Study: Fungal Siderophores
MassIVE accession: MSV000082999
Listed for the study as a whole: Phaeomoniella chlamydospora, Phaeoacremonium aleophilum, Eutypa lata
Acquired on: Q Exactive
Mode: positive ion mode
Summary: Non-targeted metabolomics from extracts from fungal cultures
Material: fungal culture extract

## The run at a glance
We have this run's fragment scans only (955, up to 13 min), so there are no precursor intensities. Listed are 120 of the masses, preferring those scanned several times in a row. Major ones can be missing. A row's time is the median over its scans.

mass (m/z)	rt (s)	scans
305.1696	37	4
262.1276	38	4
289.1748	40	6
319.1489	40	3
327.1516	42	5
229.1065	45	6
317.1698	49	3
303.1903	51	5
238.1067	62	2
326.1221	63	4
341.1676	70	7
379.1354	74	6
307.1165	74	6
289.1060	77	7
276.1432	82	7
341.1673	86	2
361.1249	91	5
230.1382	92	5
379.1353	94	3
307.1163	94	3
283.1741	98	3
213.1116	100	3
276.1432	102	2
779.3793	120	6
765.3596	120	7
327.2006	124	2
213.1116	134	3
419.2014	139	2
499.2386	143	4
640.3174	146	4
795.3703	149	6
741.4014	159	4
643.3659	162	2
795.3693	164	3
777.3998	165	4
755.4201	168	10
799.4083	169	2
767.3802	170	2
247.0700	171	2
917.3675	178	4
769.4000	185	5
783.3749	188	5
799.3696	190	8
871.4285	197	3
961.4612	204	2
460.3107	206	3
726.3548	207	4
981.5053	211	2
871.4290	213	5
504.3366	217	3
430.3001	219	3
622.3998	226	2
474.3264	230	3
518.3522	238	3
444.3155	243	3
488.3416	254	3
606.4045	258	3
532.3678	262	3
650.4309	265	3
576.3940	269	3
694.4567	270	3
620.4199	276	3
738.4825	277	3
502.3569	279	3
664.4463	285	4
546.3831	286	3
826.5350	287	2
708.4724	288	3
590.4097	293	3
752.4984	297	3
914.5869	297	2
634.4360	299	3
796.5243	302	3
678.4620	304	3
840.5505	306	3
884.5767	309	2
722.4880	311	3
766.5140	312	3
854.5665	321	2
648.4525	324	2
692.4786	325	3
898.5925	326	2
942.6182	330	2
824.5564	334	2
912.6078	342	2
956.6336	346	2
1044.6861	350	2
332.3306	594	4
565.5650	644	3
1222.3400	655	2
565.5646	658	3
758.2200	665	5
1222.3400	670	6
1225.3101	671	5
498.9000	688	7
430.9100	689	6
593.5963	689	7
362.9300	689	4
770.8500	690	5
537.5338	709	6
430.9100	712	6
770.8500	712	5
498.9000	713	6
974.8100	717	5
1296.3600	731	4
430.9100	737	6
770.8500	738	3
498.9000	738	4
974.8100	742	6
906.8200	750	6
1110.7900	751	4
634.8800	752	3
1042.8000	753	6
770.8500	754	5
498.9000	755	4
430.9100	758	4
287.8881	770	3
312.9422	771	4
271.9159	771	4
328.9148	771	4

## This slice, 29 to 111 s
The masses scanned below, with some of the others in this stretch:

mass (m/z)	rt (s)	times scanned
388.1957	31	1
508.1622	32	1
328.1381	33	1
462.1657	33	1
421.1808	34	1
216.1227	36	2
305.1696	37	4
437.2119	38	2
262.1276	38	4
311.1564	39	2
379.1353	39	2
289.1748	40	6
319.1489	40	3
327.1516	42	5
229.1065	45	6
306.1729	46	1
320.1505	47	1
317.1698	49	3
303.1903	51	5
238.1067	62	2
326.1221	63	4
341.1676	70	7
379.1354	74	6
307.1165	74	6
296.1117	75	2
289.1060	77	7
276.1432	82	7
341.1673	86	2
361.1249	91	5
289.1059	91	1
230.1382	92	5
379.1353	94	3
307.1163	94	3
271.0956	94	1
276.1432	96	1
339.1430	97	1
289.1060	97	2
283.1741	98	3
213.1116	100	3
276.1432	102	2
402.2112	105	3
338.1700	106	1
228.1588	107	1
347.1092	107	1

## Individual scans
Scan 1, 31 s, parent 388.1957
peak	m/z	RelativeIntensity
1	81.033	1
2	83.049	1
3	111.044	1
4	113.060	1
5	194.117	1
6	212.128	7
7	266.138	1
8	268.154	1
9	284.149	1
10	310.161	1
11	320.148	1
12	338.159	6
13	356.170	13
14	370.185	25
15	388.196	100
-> Best ion formula, uncertain: C18H30NO8+. (p = 0.81).
Assigned peaks:
- 212.128 = C11H18NO3+
- 284.149 = C14H22NO5+
- 338.159 = C17H24NO6+
- 356.170 = C17H26NO7+
- 370.185 = C18H28NO7+
- 388.196 = C18H30NO8+ precursor

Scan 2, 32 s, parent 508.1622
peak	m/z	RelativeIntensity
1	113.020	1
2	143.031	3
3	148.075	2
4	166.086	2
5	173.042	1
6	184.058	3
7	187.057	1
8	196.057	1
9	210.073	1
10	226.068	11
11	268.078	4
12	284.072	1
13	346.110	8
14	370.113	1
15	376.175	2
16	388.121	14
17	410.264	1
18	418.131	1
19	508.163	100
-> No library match. Formula: undetermined. Losses from the precursor: C6H10O5 to 346.110, C12H20O10 to 184.058.

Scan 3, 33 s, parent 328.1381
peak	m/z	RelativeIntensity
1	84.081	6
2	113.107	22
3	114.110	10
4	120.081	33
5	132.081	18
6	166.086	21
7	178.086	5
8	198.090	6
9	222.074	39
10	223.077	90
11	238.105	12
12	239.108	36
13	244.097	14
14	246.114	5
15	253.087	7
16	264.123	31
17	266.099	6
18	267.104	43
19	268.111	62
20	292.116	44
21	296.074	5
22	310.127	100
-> Likely formula C15H21NO7 ([M+H]+, ion C15H22NO7+). (p = 0.83).
Assigned peaks:
- 84.081 = C5H10N+
- 120.081 = C8H10N+
- 132.081 = C9H10N+
- 166.086 = C9H12NO2+
- 178.086 = C10H12NO2+
- 198.090 = C13H12NO+
- 244.097 = C14H14NO3+
- 264.123 = C14H18NO4+
- 292.116 = C15H18NO5+
- 310.127 = C15H20NO6+
Structure candidates for C15H21NO7 [M+H]+, most likely first:
- O=CC(NC(Cc1ccccc1)C(=O)O)C(O)C(O)C(O)CO, p=15%
- NC(Cc1ccccc1)C(=O)OC(C=O)C(O)C(O)C(O)CO, p=9%
- not listed, p=76%

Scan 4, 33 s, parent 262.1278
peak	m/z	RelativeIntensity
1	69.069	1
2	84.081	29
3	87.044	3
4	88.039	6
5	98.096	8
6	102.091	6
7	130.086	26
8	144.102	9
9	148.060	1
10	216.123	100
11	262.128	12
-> Likely formula C11H19NO6 ([M+H]+, ion C11H20NO6+). (p = 0.98). Likely class: Carboxylic acids and derivatives.
Assigned peaks:
- 84.081 = C5H10N+
- 88.039 = C3H6NO2+
- 98.096 = C6H12N+
- 102.091 = C5H12NO+
- 130.086 = C6H12NO2+
- 144.102 = C7H14NO2+
- 216.123 = C10H18NO4+
- 262.128 = C11H20NO6+ precursor

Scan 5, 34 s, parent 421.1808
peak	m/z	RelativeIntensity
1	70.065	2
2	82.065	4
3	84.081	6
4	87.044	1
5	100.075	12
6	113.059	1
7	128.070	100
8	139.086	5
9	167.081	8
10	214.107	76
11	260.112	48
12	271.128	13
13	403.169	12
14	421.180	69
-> Best ion formula, uncertain: C17H29N2O10+. (p = 0.81).
Assigned peaks:
- 82.065 = C5H8N+
- 84.081 = C5H10N+
- 100.075 = C5H10NO+
- 128.070 = C6H10NO2+
- 139.086 = C7H11N2O+
- 167.081 = C8H11N2O2+
- 214.107 = C10H16NO4+
- 260.112 = C11H18NO6+
- 271.128 = C12H19N2O5+
- 403.169 = C17H27N2O9+
- 421.180 = C17H29N2O10+ precursor

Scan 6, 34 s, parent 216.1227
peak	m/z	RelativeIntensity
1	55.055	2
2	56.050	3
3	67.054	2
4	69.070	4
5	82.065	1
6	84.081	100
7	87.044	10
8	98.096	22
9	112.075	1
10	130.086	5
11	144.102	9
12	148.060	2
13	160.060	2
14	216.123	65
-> The ion is C10H18NO4+. (p = 0.99). Likely class: Carboxylic acids and derivatives.
Assigned peaks:
- 84.081 = C5H10N+
- 87.044 = C4H7O2+
- 98.096 = C6H12N+
- 130.086 = C6H12NO2+
- 144.102 = C7H14NO2+
- 216.123 = C10H18NO4+ precursor

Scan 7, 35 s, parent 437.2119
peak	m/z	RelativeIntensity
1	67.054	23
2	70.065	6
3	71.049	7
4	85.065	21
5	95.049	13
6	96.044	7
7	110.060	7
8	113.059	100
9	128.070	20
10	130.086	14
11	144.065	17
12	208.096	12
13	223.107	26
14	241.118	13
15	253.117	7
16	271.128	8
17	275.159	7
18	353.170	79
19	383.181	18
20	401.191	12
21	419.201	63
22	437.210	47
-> Level 4: C18H32N2O10 | [M+H]+.
Assigned peaks:
- 67.054 = C5H7+
- 70.065 = C4H8N+
- 71.049 = C4H7O+
- 85.065 = C5H9O+
- 95.049 = C6H7O+
- 96.044 = C5H6NO+
- 110.060 = C6H8NO+
- 113.059 = C6H9O2+
- 128.070 = C6H10NO2+
- 130.086 = C6H12NO2+
- 144.065 = C6H10NO3+
- 208.096 = C11H14NO3+
- 223.107 = C11H15N2O3+
- 241.118 = C11H17N2O4+
- 271.128 = C12H19N2O5+
- 275.159 = C12H23N2O5+
- 353.170 = C17H25N2O6+
- 383.181 = C18H27N2O7+
- 401.191 = C18H29N2O8+
- 419.201 = C18H31N2O9+
- 437.210 = C18H33N2O10+ precursor

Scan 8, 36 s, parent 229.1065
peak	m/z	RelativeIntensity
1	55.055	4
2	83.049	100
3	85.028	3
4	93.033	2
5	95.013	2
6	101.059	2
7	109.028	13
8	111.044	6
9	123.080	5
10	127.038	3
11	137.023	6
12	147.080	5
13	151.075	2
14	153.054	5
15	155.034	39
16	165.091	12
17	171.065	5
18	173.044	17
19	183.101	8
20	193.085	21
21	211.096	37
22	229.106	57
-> Likely formula C11H16O5 ([M+H]+, ion C11H17O5+). (p = 1.00).
Assigned peaks:
- 83.049 = C5H7O+
- 109.028 = C6H5O2+
- 111.044 = C6H7O2+
- 123.080 = C8H11O+
- 147.080 = C10H11O+
- 153.054 = C8H9O3+
- 155.034 = C7H7O4+
- 165.091 = C10H13O2+
- 171.065 = C8H11O4+
- 173.044 = C7H9O5+
- 183.101 = C10H15O3+
- 193.085 = C11H13O3+
- 211.096 = C11H15O4+
- 229.106 = C11H17O5+ precursor
Structure candidates for C11H16O5 [M+H]+, most likely first:
- CC1(C)CC(=O)C2=C(CC(O)C(O)C2O)O1 (in silico), p=9%
- CC1(C)CC(=O)C2=C(O1)C(O)C(O)C(O)C2 (in silico), p=3%
- not listed, p=88%

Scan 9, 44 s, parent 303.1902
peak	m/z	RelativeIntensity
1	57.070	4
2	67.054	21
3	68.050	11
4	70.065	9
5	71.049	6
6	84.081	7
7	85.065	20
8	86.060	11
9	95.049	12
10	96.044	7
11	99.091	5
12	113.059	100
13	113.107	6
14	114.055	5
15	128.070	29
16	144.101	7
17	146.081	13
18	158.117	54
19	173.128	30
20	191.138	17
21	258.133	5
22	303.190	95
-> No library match. Ranked ion formulas (unconfirmed): C14H27N2O5+ 0.47. Fragments with one fitting formula: 158.117 C8H16NO2+, 146.081 C6H12NO3+, 128.070 C6H10NO2+, 114.055 C5H8NO2+, 113.107 C6H13N2+, 113.059 C6H9O2+, 96.044 C5H6NO+, 95.049 C6H7O+, 86.060 C4H8NO+, 85.065 C5H9O+, 84.081 C5H10N+, 71.049 C4H7O+, 70.065 C4H8N+, 68.050 C4H6N+, 67.054 C5H7+.

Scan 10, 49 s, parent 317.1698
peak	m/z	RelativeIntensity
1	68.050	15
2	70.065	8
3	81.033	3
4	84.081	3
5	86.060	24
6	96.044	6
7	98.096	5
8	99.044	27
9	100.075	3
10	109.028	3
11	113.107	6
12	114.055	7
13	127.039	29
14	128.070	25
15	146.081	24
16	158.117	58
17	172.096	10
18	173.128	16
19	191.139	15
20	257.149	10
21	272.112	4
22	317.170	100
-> Likely formula C14H24N2O6 ([M+H]+, ion C14H25N2O6+). (p = 0.96). Likely class: Carboxylic acids and derivatives.
Assigned peaks:
- 68.050 = C4H6N+
- 70.065 = C4H8N+
- 81.033 = C5H5O+
- 84.081 = C5H10N+
- 86.060 = C4H8NO+
- 96.044 = C5H6NO+
- 98.096 = C6H12N+
- 99.044 = C5H7O2+
- 100.075 = C5H10NO+
- 109.028 = C6H5O2+
- 113.107 = C6H13N2+
- 114.055 = C5H8NO2+
- 127.039 = C6H7O3+
- 128.070 = C6H10NO2+
- 146.081 = C6H12NO3+
- 158.117 = C8H16NO2+
- 172.096 = C8H14NO3+
- 173.128 = C8H17N2O2+
- 191.139 = C8H19N2O3+
- 257.149 = C12H21N2O4+
- 272.112 = C12H18NO6+
- 317.170 = C14H25N2O6+ precursor

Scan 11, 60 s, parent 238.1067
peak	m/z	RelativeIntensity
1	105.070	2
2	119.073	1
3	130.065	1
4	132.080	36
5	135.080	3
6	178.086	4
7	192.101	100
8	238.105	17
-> Likely formula C12H15NO4 ([M+H]+, ion C12H16NO4+). (p = 0.99). Likely class: Carboxylic acids and derivatives.
Assigned peaks:
- 132.080 = C9H10N+
- 192.101 = C11H14NO2+
- 238.105 = C12H16NO4+ precursor
Structure candidates for C12H15NO4 [M+H]+, most likely first:
- 2-(2-carboxyethylamino)-3-phenylpropanoic acid, O=C(O)CCNC(Cc1ccccc1)C(=O)O (in silico), p=22%
- not listed, p=78%

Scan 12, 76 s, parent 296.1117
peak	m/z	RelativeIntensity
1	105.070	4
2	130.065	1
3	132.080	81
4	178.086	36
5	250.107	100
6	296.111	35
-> Likely formula C14H17NO6 ([M+H]+, ion C14H18NO6+). (p = 0.80). Likely class: Carboxylic acids and derivatives.
Assigned peaks:
- 105.070 = C8H9+
- 132.080 = C9H10N+
- 178.086 = C10H12NO2+
- 250.107 = C13H16NO4+
- 296.111 = C14H18NO6+ precursor

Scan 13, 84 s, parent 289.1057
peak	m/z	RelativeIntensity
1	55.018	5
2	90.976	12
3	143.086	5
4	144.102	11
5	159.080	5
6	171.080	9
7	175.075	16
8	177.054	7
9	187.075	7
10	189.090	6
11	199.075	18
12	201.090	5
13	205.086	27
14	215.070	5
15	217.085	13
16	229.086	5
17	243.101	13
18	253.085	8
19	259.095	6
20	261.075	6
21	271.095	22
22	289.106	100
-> The ion is C16H17O5+. (p = 0.98).
Assigned peaks:
- 55.018 = C3H3O+
- 143.086 = C11H11+
- 159.080 = C11H11O+
- 171.080 = C12H11O+
- 175.075 = C11H11O2+
- 177.054 = C10H9O3+
- 187.075 = C12H11O2+
- 189.090 = C12H13O2+
- 199.075 = C13H11O2+
- 201.090 = C13H13O2+
- 205.086 = C12H13O3+
- 215.070 = C13H11O3+
- 217.085 = C13H13O3+
- 229.086 = C14H13O3+
- 243.101 = C15H15O3+
- 253.085 = C16H13O3+
- 259.095 = C15H15O4+
- 261.075 = C14H13O5+
- 271.095 = C16H15O4+
- 289.106 = C16H17O5+ precursor

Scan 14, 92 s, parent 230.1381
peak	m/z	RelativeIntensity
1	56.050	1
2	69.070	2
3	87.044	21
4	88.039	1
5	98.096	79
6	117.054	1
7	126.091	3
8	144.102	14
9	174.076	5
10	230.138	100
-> The ion is C11H20NO4+. (p = 1.00). Likely class: Carboxylic acids and derivatives.
Assigned peaks:
- 87.044 = C4H7O2+
- 98.096 = C6H12N+
- 126.091 = C7H12NO+
- 144.102 = C7H14NO2+
- 174.076 = C7H12NO4+
- 230.138 = C11H20NO4+ precursor

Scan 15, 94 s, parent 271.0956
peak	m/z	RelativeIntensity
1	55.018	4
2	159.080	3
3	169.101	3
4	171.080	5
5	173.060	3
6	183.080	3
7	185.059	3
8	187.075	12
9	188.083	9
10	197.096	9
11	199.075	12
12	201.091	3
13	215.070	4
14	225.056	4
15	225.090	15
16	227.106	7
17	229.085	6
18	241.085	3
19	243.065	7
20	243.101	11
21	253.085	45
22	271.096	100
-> The ion is C16H15O4+. (p = 1.00).
Assigned peaks:
- 55.018 = C3H3O+
- 159.080 = C11H11O+
- 169.101 = C13H13+
- 171.080 = C12H11O+
- 173.060 = C11H9O2+
- 183.080 = C13H11O+
- 185.059 = C12H9O2+
- 187.075 = C12H11O2+
- 188.083 = C12H12O2+•
- 197.096 = C14H13O+
- 199.075 = C13H11O2+
- 201.091 = C13H13O2+
- 215.070 = C13H11O3+
- 225.090 = C15H13O2+
- 227.106 = C15H15O2+
- 229.085 = C14H13O3+
- 241.085 = C15H13O3+
- 243.065 = C14H11O4+
- 243.101 = C15H15O3+
- 253.085 = C16H13O3+
- 271.096 = C16H15O4+ precursor

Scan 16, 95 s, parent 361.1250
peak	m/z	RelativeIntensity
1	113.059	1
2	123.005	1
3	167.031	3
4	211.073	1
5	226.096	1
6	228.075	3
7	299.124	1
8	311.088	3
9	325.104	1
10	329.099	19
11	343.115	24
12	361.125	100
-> Likely formula C17H22O7 ([M+Na]+, ion C17H22NaO7+). (p = 0.99).
Assigned peaks:
- 113.059 = C6H9O2+
- 167.031 = C6H8NaO4+
- 228.075 = C12H13NaO3+•
- 329.099 = C16H18NaO6+
- 343.115 = C17H20NaO6+
- 361.125 = C17H22NaO7+ precursor

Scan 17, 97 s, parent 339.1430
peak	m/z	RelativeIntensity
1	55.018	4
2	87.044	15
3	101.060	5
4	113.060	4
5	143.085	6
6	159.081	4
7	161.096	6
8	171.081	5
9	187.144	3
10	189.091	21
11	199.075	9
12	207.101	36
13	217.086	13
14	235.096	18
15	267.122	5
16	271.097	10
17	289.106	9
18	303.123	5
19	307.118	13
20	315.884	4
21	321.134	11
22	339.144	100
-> The ion is C17H23O7+. (p = 0.97).
Assigned peaks:
- 55.018 = C3H3O+
- 87.044 = C4H7O2+
- 101.060 = C5H9O2+
- 113.060 = C6H9O2+
- 143.085 = C11H11+
- 161.096 = C11H13O+
- 189.091 = C12H13O2+
- 207.101 = C12H15O3+
- 217.086 = C13H13O3+
- 235.096 = C13H15O4+
- 267.122 = C14H19O5+
- 271.097 = C16H15O4+
- 289.106 = C16H17O5+
- 303.123 = C17H19O5+
- 307.118 = C16H19O6+
- 321.134 = C17H21O6+
- 339.144 = C17H23O7+ precursor

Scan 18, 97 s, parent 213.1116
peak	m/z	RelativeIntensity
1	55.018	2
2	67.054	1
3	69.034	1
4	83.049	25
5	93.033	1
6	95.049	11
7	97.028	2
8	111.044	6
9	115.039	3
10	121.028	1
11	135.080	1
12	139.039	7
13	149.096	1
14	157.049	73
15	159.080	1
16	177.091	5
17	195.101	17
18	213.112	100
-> The ion is C11H17O4+. (p = 1.00).
Assigned peaks:
- 83.049 = C5H7O+
- 95.049 = C6H7O+
- 111.044 = C6H7O2+
- 139.039 = C7H7O3+
- 157.049 = C7H9O4+
- 177.091 = C11H13O2+
- 195.101 = C11H15O3+
- 213.112 = C11H17O4+ precursor

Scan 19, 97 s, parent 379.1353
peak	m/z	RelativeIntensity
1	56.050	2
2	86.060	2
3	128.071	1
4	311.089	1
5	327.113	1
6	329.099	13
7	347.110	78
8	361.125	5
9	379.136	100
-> Best ion formula, uncertain: C17H24NaO8+. (p = 0.84).
Assigned peaks:
- 347.110 = C16H20NaO7+
- 361.125 = C17H22NaO7+
- 379.136 = C17H24NaO8+ precursor

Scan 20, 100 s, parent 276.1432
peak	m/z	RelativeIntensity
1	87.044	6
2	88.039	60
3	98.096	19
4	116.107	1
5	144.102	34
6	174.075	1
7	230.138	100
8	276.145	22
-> Likely formula C12H21NO6 ([M+H]+, ion C12H22NO6+). (p = 0.99).
Assigned peaks:
- 87.044 = C4H7O2+
- 88.039 = C3H6NO2+
- 98.096 = C6H12N+
- 144.102 = C7H14NO2+
- 230.138 = C11H20NO4+
- 276.145 = C12H22NO6+ precursor

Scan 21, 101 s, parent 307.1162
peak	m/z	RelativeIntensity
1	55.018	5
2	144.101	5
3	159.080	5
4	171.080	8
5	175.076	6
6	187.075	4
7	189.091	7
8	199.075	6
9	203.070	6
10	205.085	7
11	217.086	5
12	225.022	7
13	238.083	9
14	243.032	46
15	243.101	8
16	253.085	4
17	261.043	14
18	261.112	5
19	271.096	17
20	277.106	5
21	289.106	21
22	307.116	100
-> Best ion formula, uncertain: C16H19O6+. (p = 0.61).
Assigned peaks:
- 55.018 = C3H3O+
- 159.080 = C11H11O+
- 171.080 = C12H11O+
- 175.076 = C11H11O2+
- 187.075 = C12H11O2+
- 189.091 = C12H13O2+
- 199.075 = C13H11O2+
- 203.070 = C12H11O3+
- 205.085 = C12H13O3+
- 217.086 = C13H13O3+
- 238.083 = C12H14O5+•
- 243.101 = C15H15O3+
- 253.085 = C16H13O3+
- 261.112 = C15H17O4+
- 271.096 = C16H15O4+
- 277.106 = C15H17O5+
- 289.106 = C16H17O5+
- 307.116 = C16H19O6+ precursor

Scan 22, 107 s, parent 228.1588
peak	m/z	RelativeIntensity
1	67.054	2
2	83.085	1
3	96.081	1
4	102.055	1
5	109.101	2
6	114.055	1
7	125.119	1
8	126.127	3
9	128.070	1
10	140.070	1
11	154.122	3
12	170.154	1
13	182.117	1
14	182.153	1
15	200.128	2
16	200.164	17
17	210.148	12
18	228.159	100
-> Likely formula C12H21NO3 ([M+H]+, ion C12H22NO3+). (p = 0.91).
Assigned peaks:
- 67.054 = C5H7+
- 102.055 = C4H8NO2+
- 109.101 = C8H13+
- 114.055 = C5H8NO2+
- 126.127 = C8H16N+
- 128.070 = C6H10NO2+
- 154.122 = C9H16NO+
- 182.117 = C10H16NO2+
- 182.153 = C11H20NO+
- 200.128 = C10H18NO3+
- 200.164 = C11H22NO2+
- 210.148 = C12H20NO2+
- 228.159 = C12H22NO3+ precursor

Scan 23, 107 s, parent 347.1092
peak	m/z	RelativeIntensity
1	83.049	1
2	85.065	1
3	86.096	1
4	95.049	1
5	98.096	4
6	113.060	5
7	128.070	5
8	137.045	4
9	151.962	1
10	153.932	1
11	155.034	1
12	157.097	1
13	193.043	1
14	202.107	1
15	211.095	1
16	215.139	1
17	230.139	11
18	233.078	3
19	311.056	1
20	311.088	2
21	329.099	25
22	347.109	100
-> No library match. Formula: undetermined. Losses from the precursor: H2O to 329.099. Fragments with one fitting formula: 137.045 C5H5N4O+, 128.070 C6H10NO2+, 113.060 C6H9O2+, 98.096 C6H12N+.

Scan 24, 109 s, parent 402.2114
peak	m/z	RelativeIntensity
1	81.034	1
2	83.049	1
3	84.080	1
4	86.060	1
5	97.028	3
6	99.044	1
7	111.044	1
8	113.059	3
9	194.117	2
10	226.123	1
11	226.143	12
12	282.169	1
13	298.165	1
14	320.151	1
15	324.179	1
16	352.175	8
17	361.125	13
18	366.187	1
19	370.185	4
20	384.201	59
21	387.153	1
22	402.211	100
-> Likely formula C19H31NO8 ([M+H]+, ion C19H32NO8+). (p = 0.75).
Assigned peaks:
- 97.028 = C5H5O2+
- 113.059 = C6H9O2+
- 226.143 = C12H20NO3+
- 352.175 = C18H26NO6+
- 370.185 = C18H28NO7+
- 384.201 = C19H30NO7+
- 402.211 = C19H32NO8+ precursor

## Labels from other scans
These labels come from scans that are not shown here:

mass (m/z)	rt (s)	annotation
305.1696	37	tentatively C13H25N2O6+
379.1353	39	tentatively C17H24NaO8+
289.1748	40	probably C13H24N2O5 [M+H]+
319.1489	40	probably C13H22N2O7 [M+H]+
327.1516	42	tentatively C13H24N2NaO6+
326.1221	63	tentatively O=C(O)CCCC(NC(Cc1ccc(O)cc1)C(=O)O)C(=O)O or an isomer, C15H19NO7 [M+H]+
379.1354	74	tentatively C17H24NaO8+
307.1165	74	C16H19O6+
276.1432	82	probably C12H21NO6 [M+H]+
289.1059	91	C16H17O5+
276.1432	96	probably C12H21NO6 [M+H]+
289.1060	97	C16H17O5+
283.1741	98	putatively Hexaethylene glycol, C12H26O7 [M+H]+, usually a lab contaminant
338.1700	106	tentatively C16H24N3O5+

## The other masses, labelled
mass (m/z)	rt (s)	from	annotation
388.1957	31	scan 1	tentatively C18H30NO8+
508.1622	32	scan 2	unlabelled
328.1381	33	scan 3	probably C15H21NO7 [M+H]+
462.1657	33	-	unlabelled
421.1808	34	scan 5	tentatively C17H29N2O10+
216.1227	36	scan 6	C10H18NO4+
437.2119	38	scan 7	probably C18H32N2O10 [M+H]+
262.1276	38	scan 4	probably C11H19NO6 [M+H]+
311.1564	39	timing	probably [M+Na]+ of the molecule that gives 289.1748 (C13H24N2O5)
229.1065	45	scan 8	probably C11H16O5 [M+H]+
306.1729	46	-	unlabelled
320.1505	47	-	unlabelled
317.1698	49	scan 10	probably C14H24N2O6 [M+H]+
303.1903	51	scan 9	unlabelled
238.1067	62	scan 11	probably C12H15NO4 [M+H]+
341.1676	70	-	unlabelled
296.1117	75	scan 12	probably C14H17NO6 [M+H]+
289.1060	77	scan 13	C16H17O5+
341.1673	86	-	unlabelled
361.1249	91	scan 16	probably C17H22O7 [M+Na]+
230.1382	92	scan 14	C11H20NO4+
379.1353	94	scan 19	tentatively C17H24NaO8+
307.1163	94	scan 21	tentatively C16H19O6+
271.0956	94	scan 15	C16H15O4+
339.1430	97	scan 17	C17H23O7+
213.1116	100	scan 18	C11H17O4+
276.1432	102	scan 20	probably C12H21NO6 [M+H]+
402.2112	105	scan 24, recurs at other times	probably C19H31NO8 [M+H]+ (perhaps background, or a peak's tail)
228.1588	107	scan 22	probably C12H21NO3 [M+H]+
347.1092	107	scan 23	unlabelled

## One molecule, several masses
- At 40 s, 2 masses probably come from one molecule, C13H24N2O5: 289.1748 [M+H]+ and 311.1564 [M+Na]+.